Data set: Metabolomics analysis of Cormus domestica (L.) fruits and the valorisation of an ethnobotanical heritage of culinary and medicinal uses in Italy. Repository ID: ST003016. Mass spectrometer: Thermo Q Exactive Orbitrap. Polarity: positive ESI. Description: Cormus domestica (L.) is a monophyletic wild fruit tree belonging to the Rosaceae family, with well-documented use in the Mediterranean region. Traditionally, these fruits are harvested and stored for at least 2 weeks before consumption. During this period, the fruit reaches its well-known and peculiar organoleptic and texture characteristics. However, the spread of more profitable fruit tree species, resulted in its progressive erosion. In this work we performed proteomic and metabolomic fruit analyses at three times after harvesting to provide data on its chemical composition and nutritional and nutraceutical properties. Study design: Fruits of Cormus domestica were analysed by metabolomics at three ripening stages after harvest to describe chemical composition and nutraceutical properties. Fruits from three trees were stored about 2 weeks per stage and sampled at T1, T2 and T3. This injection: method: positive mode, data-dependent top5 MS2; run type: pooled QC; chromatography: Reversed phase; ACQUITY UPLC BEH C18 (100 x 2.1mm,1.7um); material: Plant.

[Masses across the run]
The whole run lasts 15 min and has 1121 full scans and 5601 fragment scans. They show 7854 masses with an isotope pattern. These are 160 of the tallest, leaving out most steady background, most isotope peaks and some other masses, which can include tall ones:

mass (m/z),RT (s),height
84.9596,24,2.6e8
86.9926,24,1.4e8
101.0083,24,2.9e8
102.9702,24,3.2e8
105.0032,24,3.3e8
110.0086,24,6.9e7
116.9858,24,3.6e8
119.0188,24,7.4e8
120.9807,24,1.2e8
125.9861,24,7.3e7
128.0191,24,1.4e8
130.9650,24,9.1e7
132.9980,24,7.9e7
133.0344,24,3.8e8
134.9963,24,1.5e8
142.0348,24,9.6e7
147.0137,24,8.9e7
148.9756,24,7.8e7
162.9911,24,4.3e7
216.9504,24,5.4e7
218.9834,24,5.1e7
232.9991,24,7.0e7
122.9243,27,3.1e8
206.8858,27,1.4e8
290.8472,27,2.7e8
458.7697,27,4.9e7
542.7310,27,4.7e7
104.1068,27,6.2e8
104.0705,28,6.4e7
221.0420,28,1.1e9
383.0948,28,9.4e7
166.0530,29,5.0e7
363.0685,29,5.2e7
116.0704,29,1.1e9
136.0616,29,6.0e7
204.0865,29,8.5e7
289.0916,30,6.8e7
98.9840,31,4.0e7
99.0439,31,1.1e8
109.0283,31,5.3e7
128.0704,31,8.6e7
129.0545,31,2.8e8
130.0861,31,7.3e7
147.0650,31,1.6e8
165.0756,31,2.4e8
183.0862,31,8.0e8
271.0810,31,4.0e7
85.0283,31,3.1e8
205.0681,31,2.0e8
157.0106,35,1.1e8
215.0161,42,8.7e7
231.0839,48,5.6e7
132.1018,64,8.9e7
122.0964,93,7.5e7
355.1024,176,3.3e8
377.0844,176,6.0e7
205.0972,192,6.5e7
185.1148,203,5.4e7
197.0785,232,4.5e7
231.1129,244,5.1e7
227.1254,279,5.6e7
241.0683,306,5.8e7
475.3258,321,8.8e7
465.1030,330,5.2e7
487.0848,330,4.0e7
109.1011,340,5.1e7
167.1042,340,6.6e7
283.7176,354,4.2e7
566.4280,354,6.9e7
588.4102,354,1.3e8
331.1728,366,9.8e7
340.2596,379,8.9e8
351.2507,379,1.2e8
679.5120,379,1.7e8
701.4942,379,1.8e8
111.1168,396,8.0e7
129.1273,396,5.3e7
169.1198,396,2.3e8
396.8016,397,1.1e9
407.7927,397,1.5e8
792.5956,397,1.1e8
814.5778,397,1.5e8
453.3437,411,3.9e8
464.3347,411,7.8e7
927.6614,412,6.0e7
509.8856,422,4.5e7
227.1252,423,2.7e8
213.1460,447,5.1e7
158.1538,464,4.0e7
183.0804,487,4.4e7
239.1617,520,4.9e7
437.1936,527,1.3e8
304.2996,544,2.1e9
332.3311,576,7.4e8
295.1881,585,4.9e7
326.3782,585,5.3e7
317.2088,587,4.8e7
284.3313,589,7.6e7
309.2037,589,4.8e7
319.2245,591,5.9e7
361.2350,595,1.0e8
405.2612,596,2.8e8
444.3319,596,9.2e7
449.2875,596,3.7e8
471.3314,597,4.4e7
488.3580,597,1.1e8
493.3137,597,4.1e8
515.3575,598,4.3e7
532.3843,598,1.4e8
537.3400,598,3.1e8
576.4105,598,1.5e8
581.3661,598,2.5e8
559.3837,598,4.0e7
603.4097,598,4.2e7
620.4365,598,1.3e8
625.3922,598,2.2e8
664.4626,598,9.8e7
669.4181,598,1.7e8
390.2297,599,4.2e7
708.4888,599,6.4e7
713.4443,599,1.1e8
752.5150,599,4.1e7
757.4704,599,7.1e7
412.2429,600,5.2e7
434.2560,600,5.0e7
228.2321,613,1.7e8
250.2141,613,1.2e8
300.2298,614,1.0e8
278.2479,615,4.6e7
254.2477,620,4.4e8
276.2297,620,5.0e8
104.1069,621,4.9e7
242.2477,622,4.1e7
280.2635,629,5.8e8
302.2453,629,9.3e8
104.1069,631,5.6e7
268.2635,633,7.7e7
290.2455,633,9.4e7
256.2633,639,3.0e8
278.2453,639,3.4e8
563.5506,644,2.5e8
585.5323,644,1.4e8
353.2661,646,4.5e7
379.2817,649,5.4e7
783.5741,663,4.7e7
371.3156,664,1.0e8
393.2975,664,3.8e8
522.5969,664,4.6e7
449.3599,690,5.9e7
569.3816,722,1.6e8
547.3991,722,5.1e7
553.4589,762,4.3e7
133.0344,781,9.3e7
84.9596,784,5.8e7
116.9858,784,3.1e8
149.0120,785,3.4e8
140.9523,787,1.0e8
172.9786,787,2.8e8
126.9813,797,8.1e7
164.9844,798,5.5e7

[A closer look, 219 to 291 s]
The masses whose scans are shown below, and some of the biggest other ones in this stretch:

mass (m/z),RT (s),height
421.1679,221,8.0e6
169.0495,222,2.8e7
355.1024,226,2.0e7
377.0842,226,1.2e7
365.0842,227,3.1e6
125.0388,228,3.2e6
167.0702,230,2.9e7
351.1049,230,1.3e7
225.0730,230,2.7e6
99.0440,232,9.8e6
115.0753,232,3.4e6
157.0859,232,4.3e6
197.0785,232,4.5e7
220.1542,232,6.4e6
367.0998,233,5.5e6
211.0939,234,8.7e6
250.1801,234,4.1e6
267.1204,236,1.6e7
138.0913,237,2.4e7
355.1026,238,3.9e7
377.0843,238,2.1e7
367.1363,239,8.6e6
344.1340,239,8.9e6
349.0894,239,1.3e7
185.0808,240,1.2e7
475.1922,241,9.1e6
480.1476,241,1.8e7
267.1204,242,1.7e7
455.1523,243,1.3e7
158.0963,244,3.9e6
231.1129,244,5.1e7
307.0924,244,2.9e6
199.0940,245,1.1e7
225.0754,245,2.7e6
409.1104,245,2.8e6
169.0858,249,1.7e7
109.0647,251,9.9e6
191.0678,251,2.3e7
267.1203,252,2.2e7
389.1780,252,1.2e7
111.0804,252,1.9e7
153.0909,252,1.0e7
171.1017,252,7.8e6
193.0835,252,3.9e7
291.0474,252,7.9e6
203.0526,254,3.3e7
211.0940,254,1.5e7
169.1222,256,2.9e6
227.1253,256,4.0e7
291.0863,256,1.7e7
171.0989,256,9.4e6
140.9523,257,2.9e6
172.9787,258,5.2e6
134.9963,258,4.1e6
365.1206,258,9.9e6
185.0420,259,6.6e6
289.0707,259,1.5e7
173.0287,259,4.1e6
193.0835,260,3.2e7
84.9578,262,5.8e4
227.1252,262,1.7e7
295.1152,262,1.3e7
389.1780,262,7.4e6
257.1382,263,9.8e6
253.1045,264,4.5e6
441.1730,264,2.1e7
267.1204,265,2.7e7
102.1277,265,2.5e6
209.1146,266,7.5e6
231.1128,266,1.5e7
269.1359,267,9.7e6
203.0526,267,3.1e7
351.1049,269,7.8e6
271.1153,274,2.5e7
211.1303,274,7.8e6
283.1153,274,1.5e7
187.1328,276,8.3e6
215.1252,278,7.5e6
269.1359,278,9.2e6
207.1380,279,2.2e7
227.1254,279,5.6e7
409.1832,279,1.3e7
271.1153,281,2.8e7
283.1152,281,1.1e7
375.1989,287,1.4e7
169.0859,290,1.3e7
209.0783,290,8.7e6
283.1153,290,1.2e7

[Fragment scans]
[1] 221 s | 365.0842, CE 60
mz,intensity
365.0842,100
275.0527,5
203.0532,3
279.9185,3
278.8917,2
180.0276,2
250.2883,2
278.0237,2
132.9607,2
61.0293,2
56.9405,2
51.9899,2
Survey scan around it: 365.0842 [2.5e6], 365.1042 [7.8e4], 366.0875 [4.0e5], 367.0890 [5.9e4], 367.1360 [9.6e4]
Fragments: 275.0527 C12H12NaO6+, 203.0532 C6H12NaO6+, 61.0293 C2H5O2+. Tentative composition C15H18NaO9+.

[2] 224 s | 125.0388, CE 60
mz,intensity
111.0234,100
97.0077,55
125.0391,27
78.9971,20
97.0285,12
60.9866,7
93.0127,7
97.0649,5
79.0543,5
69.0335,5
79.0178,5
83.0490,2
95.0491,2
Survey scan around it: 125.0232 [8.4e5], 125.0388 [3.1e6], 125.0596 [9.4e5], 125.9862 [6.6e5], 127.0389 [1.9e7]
Probably not a sample metabolite as such: aluminium adduct ion, AlC2H10O4+. (p = 0.86)

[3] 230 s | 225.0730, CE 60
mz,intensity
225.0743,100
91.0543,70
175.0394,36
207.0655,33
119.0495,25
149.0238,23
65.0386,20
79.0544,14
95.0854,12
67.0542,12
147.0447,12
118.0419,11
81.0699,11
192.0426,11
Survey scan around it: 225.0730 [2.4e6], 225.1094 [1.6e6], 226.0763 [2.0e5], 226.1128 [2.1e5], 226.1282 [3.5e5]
The ion is C9H14NaO5+. Another ion of the same compound would help confirm this. (p = 0.95)

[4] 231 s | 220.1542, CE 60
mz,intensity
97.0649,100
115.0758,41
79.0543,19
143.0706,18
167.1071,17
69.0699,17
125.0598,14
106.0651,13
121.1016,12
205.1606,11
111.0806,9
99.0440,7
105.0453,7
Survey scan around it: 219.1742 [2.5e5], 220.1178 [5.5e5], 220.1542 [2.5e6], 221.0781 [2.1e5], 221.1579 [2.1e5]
Assigned product ions: 115.0758 C6H11O2+, 97.0649 C6H9O+. Likely formula C10H18O4 ([M+NH4]+, ion C10H22NO4+). (p = 0.96)

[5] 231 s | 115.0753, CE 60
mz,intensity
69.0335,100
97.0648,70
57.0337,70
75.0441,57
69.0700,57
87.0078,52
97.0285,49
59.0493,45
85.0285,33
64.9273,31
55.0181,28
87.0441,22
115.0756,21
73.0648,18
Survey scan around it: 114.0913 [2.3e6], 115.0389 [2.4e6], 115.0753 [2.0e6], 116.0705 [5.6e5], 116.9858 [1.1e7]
Assigned ions: 97.0648 C6H9O+, 69.0335 C4H5O+, 57.0337 C3H5O+. The ion is C6H11O2+. (p = 1.00)

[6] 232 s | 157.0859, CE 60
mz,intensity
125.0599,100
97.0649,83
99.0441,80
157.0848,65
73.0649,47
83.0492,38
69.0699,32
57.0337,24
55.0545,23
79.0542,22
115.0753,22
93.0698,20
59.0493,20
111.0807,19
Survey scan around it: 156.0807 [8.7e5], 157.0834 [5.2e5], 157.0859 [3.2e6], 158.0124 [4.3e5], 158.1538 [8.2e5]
Peaks explained: 125.0599 C7H9O2+, 99.0441 C5H7O2+, 97.0649 C6H9O+, 83.0492 C5H7O+, 73.0649 C4H9O+, 69.0699 C5H9+. The ion is C8H13O3+. (p = 1.00)

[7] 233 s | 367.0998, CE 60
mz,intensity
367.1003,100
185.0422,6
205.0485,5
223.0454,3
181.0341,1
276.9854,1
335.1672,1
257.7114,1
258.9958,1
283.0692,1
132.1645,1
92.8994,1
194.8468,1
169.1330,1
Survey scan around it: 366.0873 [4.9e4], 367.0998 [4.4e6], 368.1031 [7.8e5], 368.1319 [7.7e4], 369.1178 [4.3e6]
Neutral losses: C6H10O5 to 205.0485. The ion is C15H20NaO9+. Another ion of the same compound would help confirm this.

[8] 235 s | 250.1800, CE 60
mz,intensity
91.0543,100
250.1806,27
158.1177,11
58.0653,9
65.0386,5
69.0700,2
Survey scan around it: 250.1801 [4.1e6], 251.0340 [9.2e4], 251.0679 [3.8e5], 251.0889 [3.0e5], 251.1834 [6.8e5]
Likely formula C15H24NO2 ([M]+, ion C15H24NO2+). (p = 0.91).
Structure candidates for C15H24NO2 [M]+, most likely first: C[N+](C)(CCCCCC(=O)O)Cc1ccccc1 (in silico), p=23% | none of these, p=77%

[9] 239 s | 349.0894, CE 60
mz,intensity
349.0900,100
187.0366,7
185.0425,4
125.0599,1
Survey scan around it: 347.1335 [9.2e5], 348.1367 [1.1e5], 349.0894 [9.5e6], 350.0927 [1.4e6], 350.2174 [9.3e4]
Peaks explained: 187.0366 C9H8NaO3+, 185.0425 C6H10NaO5+, 125.0599 C7H9O2+. The ion is C15H18NaO8+. (p = 0.99)

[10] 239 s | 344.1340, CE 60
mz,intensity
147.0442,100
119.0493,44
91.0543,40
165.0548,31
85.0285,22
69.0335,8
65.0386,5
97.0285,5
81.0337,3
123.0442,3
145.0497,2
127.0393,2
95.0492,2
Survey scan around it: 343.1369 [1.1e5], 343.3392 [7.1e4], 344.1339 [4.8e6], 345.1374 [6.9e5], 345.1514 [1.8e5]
Assigned ions: 147.0442 C9H7O2+, 119.0493 C8H7O+. Likely formula C15H18O8 ([M+NH4]+, ion C15H22NO8+). (p = 0.99)

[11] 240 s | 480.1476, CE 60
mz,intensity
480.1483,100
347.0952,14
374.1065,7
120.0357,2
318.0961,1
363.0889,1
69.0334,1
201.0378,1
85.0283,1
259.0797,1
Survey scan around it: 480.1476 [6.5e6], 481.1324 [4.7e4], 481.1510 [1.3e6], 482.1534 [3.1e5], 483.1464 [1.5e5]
Assigned ions: 374.1065 C13H21NNaO10+, 347.0952 C12H20NaO10+. [M+Na]+ of C20H27NO11: amygdalin, N#CC(OC1OC(COC2OC(CO)C(O)C(O)C2O)C(O)C(O)C1O)c1ccccc1, or an isomer much like it. (p = 0.96).
Structure candidates for C20H27NO11 [M+Na]+, most likely first: amygdalin, N#CC(OC1OC(COC2OC(CO)C(O)C(O)C2O)C(O)C(O)C1O)c1ccccc1, p=38% | Eucalyptosin A, N#CC(OC1OC(CO)C(O)C(O)C1OC1OC(CO)C(O)C(O)C1O)c1ccccc1, p=10% | N#CC(OC1OC(CO)C(OC2OC(CO)C(O)C(O)C2O)C(O)C1O)c1ccccc1, p=4% | none of these, p=48%

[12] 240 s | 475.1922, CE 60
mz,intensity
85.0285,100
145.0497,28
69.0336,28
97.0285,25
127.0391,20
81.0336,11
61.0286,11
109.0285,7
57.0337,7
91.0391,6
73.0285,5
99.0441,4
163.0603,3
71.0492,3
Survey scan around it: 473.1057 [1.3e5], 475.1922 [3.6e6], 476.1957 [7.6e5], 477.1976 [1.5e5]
Elutes with scan 11, and together they fit one molecule, C20H27NO11, as [M+Na]+ there and [M+NH4]+ here. Assigned product ions: 145.0497 C6H9O4+, 85.0285 C4H5O2+. [M+NH4]+ of amygdalin (C20H27NO11); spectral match. N#CC(OC1OC(COC2OC(CO)C(O)C(O)C2O)C(O)C(O)C1O)c1ccccc1 A positional isomer or stereoisomer could give the same spectrum.

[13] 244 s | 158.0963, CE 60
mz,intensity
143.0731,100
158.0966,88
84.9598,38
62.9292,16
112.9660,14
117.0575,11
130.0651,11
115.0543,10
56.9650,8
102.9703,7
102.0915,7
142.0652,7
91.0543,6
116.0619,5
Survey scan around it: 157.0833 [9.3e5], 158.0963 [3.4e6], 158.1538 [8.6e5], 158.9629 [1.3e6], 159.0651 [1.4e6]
Peaks explained: 142.0652 C10H8N+, 130.0651 C9H8N+, 115.0543 C9H7+. The ion is C11H12N+. May be an in-source fragment. (p = 0.98)

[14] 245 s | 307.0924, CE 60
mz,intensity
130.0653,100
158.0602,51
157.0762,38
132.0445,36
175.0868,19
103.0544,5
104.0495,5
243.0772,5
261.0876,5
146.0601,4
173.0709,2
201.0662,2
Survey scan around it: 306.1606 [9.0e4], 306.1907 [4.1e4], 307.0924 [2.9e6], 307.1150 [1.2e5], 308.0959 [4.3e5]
Assigned product ions: 175.0868 C10H11N2O+, 158.0602 C10H8NO+, 157.0762 C10H9N2+, 132.0445 C8H6NO+, 130.0653 C9H8N+, 103.0544 C8H7+. Likely formula C14H14N2O6 ([M+H]+, ion C14H15N2O6+). (p = 0.96)

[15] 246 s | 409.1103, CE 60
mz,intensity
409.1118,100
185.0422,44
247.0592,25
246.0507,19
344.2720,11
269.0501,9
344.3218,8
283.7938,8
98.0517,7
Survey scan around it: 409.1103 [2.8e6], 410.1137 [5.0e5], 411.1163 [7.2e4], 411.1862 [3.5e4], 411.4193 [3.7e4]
Assigned product ions: 269.0501 C8H13O10+, 185.0422 C6H10NaO5+. Likely formula C17H22O10 ([M+Na]+, ion C17H22NaO10+). (p = 0.92).
Structure candidates for C17H22O10 [M+Na]+, most likely first: Sinapic acid O-glucoside, COc1cc(C=CC(=O)O)cc(OC)c1OC1OC(CO)C(O)C(O)C1O, p=48% | Sinapoylhexoside, COc1cc(C=CC(=O)OC2OC(CO)C(O)C(O)C2O)cc(OC)c1O, p=3% | none of these, p=49%

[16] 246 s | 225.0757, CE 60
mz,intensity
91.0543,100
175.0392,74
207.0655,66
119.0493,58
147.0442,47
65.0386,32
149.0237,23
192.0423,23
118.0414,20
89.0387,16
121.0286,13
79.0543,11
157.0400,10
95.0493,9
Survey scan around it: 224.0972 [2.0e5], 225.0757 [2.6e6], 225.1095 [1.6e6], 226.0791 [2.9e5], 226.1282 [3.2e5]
The precursor loses H2O (water) to 207.0655. Marker ions: 91.0543 benzyl/tropylium. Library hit: Sinapic acid; C11H12O5; [M+H]+; c1c(C=CC(=O)O)cc(OC)c(O)c1OC.

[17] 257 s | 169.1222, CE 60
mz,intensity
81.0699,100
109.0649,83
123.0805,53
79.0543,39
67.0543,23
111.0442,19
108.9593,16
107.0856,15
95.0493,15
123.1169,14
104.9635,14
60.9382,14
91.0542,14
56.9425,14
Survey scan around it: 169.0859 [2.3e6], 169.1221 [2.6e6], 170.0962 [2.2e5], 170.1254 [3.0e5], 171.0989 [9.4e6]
Neutral losses: C2H6O to 123.0805. Small ions: 123.0805 C8H11O+, 109.0649 C7H9O+, 81.0699 C6H9+, 79.0543 C6H7+, 67.0543 C5H7+. The spectrum may be mixed.

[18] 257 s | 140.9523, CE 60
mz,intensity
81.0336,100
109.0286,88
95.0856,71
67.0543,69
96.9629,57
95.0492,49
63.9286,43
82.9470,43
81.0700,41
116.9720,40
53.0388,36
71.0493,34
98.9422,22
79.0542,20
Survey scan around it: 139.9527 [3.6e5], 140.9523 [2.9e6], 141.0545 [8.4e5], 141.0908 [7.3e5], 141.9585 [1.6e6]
Neutral losses: C2H2O to 98.9422, CO2 to 96.9629.

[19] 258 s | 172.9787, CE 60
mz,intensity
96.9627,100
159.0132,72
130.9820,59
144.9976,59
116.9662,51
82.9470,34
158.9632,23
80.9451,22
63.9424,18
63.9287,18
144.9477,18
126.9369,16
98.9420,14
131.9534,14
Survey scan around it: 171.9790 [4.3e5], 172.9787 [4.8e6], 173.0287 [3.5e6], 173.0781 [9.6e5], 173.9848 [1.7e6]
Reads as inorganic or metal-containing ion. (p = 0.80) The spectrum may be mixed.

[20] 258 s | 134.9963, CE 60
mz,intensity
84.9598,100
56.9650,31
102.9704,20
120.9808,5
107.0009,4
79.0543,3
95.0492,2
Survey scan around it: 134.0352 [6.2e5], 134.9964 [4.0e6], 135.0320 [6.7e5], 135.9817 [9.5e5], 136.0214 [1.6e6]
Probably not a sample metabolite as such: calcium adduct ion, CaC2H7O4+. (p = 0.78)

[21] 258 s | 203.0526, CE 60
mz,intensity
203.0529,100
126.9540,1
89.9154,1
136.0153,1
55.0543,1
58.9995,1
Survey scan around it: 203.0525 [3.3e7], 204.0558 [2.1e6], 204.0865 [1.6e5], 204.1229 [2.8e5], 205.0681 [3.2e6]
The ion is C6H12NaO6+. A better scan would help confirm this.

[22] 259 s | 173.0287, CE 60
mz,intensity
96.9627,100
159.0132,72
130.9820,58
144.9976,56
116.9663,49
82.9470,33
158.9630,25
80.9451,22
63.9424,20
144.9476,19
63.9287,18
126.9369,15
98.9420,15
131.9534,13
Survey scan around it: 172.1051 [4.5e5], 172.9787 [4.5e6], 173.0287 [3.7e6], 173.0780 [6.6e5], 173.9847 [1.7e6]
Reads as inorganic or metal-containing ion. (p = 0.80) The spectrum may be mixed.

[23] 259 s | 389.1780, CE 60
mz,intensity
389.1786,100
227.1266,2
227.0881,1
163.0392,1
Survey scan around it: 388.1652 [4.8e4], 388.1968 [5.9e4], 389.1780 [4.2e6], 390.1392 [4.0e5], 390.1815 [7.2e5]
Neutral losses: C6H10O5 to 227.1266. Tentative composition C16H30NaO9+.

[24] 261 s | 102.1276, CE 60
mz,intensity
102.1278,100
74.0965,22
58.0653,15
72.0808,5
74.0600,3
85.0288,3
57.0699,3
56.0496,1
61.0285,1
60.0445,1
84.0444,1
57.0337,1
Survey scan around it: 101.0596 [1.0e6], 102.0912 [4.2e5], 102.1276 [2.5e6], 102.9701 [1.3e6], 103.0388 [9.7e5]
Neutral losses: C2H4 to 74.0965, C2H7N to 57.0699. Assigned ions: 74.0965 C4H12N+, 58.0653 C3H8N+. Likely formula C6H15N ([M+H]+, ion C6H16N+). (p = 0.89).
Structure candidates for C6H15N [M+H]+, most likely first: Triethylamine, CCN(CC)CC, p=56% | none of these, p=44%

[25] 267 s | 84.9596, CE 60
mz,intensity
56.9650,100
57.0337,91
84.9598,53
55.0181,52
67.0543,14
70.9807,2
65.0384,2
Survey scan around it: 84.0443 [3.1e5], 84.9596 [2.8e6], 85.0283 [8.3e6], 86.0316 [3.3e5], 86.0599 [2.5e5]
Neutral losses: CO to 56.9650. The spectrum may be mixed.

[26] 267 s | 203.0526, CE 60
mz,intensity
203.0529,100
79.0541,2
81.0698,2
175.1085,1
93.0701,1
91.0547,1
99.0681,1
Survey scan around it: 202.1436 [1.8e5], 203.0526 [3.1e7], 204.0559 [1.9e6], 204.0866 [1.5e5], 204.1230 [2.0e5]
Tentative composition C6H12NaO6+. Another ion of the same compound would help confirm this.

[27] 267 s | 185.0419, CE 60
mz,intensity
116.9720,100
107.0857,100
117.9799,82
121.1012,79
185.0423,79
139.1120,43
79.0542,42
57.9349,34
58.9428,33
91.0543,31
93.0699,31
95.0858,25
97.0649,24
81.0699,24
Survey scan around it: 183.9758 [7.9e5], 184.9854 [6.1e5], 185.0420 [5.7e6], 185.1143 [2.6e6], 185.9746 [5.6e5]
Tentative composition C6H10NaO5+. Much of the strong signal is not assigned to this ion.

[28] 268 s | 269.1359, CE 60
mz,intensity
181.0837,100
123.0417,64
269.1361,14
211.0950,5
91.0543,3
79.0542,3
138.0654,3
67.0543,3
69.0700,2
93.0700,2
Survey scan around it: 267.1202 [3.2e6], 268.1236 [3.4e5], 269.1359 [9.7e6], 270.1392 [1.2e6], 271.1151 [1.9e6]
Fragments: 211.0950 C9H16NaO4+, 181.0837 C8H14NaO3+, 123.0417 C5H8NaO2+. Tentative composition C12H22NaO5+. (p = 0.67)

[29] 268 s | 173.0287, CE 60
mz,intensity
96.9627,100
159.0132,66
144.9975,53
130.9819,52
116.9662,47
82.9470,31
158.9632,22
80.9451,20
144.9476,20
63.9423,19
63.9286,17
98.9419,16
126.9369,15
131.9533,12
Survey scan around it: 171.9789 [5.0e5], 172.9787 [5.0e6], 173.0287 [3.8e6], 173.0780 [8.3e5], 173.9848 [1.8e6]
Reads as inorganic or metal-containing ion. (p = 0.80) The spectrum may be mixed.

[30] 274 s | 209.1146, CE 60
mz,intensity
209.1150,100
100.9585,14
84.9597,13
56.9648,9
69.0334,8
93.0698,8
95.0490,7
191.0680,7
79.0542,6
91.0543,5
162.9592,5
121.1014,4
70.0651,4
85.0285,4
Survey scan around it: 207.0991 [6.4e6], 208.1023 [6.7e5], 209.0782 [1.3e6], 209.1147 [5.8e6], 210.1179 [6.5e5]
Small ions: 85.0285 C4H5O2+, 70.0651 C4H8N+, 69.0334 C4H5O+. Often a marker: 70.0651 (proline immonium); isomers are possible.

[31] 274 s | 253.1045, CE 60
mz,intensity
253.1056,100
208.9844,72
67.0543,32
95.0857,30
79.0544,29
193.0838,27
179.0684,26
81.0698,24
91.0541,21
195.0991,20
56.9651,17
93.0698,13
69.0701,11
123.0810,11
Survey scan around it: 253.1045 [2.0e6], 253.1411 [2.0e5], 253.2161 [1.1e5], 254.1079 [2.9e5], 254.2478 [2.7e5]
Neutral losses: C2H4O2 to 193.0838. Assigned product ions: 193.0838 C9H14NaO3+, 179.0684 C8H12NaO3+, 95.0857 C7H11+, 81.0698 C6H9+, 79.0544 C6H7+, 67.0543 C5H7+. Likely formula C11H18O5 ([M+Na]+, ion C11H18NaO5+). (p = 0.81)

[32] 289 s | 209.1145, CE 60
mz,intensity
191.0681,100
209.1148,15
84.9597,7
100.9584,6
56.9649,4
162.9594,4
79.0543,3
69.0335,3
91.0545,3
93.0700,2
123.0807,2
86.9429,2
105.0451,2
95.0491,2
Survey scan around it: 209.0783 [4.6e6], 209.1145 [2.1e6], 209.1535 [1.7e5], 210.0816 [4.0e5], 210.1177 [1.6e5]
Tentative composition C10H18NaO3+. A better scan would help confirm this. Much of the strong signal is not assigned to this ion. The spectrum may be mixed.

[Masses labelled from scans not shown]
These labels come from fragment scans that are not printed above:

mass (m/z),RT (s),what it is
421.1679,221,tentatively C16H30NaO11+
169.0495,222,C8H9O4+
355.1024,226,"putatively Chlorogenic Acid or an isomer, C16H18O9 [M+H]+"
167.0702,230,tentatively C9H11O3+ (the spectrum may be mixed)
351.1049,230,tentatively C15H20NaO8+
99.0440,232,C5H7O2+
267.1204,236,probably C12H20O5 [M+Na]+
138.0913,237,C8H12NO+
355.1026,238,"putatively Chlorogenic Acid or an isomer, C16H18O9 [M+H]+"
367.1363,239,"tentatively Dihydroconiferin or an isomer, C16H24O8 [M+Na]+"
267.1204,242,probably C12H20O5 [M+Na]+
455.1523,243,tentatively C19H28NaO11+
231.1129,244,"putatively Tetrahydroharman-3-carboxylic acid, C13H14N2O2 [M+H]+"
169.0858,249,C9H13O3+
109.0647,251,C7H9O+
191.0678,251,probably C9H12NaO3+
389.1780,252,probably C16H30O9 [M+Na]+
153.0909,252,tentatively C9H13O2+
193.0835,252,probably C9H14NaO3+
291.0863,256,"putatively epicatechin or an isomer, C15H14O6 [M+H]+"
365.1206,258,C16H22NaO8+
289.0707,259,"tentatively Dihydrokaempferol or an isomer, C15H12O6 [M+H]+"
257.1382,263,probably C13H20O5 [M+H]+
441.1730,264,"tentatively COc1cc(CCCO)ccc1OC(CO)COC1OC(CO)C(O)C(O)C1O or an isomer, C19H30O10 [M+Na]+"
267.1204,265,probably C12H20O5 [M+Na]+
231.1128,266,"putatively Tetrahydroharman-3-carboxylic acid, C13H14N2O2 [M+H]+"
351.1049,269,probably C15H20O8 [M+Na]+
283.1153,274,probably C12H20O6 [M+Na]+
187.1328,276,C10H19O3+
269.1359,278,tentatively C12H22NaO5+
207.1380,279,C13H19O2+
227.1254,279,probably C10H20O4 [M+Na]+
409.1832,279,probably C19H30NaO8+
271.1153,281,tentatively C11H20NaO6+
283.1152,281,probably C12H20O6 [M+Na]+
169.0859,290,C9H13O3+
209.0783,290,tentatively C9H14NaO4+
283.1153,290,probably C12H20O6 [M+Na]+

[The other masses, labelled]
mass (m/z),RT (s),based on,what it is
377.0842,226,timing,probably [M+Na]+ of the molecule that gives 355.1024 (putatively Chlorogenic Acid or an isomer)
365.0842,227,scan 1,tentatively C15H18NaO9+
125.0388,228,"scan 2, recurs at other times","probably an aluminium adduct ion (perhaps background, or a peak's tail)"
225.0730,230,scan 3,probably C9H14NaO5+
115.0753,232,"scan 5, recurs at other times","C6H11O2+ (perhaps background, or a peak's tail)"
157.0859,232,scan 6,C8H13O3+
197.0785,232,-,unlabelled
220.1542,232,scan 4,probably C10H18O4 [M+NH4]+
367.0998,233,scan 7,probably C15H20NaO9+
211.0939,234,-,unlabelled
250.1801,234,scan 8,probably C15H24NO2 [M]+
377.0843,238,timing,probably [M+Na]+ of the molecule that gives 355.1026 (putatively Chlorogenic Acid or an isomer)
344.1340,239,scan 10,probably C15H18O8 [M+NH4]+
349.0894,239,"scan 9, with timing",probably [M+Na]+ of the molecule that gives 344.1340 (C15H18O8)
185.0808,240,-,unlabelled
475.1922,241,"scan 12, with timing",probably [M+NH4]+ of the molecule that gives 480.1476 (amygdalin or an isomer)
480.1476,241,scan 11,"amygdalin or an isomer, C20H27NO11 [M+Na]+"
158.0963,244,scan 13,C11H12N+
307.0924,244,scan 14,probably C14H14N2O6 [M+H]+
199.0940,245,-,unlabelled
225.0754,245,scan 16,"putatively Sinapic acid, C11H12O5 [M+H]+"
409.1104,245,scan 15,probably C17H22O10 [M+Na]+
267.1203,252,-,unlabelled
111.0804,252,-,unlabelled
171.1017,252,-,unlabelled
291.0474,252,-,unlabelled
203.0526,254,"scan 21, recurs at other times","probably C6H12NaO6+ (perhaps background, or a peak's tail)"
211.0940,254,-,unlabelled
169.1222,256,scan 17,unlabelled
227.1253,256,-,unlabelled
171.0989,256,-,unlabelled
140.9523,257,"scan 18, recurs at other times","unlabelled (perhaps background, or a peak's tail)"
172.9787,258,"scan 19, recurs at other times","probably an inorganic or metal-containing ion (perhaps background, or a peak's tail)"
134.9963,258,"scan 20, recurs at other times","probably a calcium adduct ion (perhaps background, or a peak's tail)"
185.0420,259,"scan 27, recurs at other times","tentatively C6H10NaO5+ (the spectrum may be mixed) (perhaps background, or a peak's tail)"
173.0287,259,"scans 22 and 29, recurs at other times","probably an inorganic or metal-containing ion (perhaps background, or a peak's tail)"
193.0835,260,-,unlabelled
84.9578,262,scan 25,unlabelled
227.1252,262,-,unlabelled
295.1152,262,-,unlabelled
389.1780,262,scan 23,tentatively C16H30NaO9+
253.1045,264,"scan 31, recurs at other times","probably C11H18O5 [M+Na]+ (perhaps background, or a peak's tail)"
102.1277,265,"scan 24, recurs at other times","probably C6H15N [M+H]+ (perhaps background, or a peak's tail)"
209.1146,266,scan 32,tentatively C10H18NaO3+ (the spectrum may be mixed)
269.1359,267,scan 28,tentatively C12H22NaO5+
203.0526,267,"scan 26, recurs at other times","tentatively C6H12NaO6+ (perhaps background, or a peak's tail)"
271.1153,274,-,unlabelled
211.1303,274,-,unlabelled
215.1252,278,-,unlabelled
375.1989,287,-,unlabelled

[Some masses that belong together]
- At 226 s, 2 masses probably come from one molecule, putatively Chlorogenic Acid or an isomer (C16H18O9): 355.1024 [M+H]+ and 377.0842 [M+Na]+.
- At 238 s, 2 masses probably come from one molecule, putatively Chlorogenic Acid or an isomer (C16H18O9): 355.1026 [M+H]+ and 377.0843 [M+Na]+.
- At 239 s, 2 masses probably come from one molecule, C15H18O8: 344.1340 [M+NH4]+ and 349.0894 [M+Na]+.
- At 241 s, 2 masses probably come from one molecule, amygdalin or an isomer (C20H27NO11): 480.1476 [M+Na]+ and 475.1922 [M+NH4]+.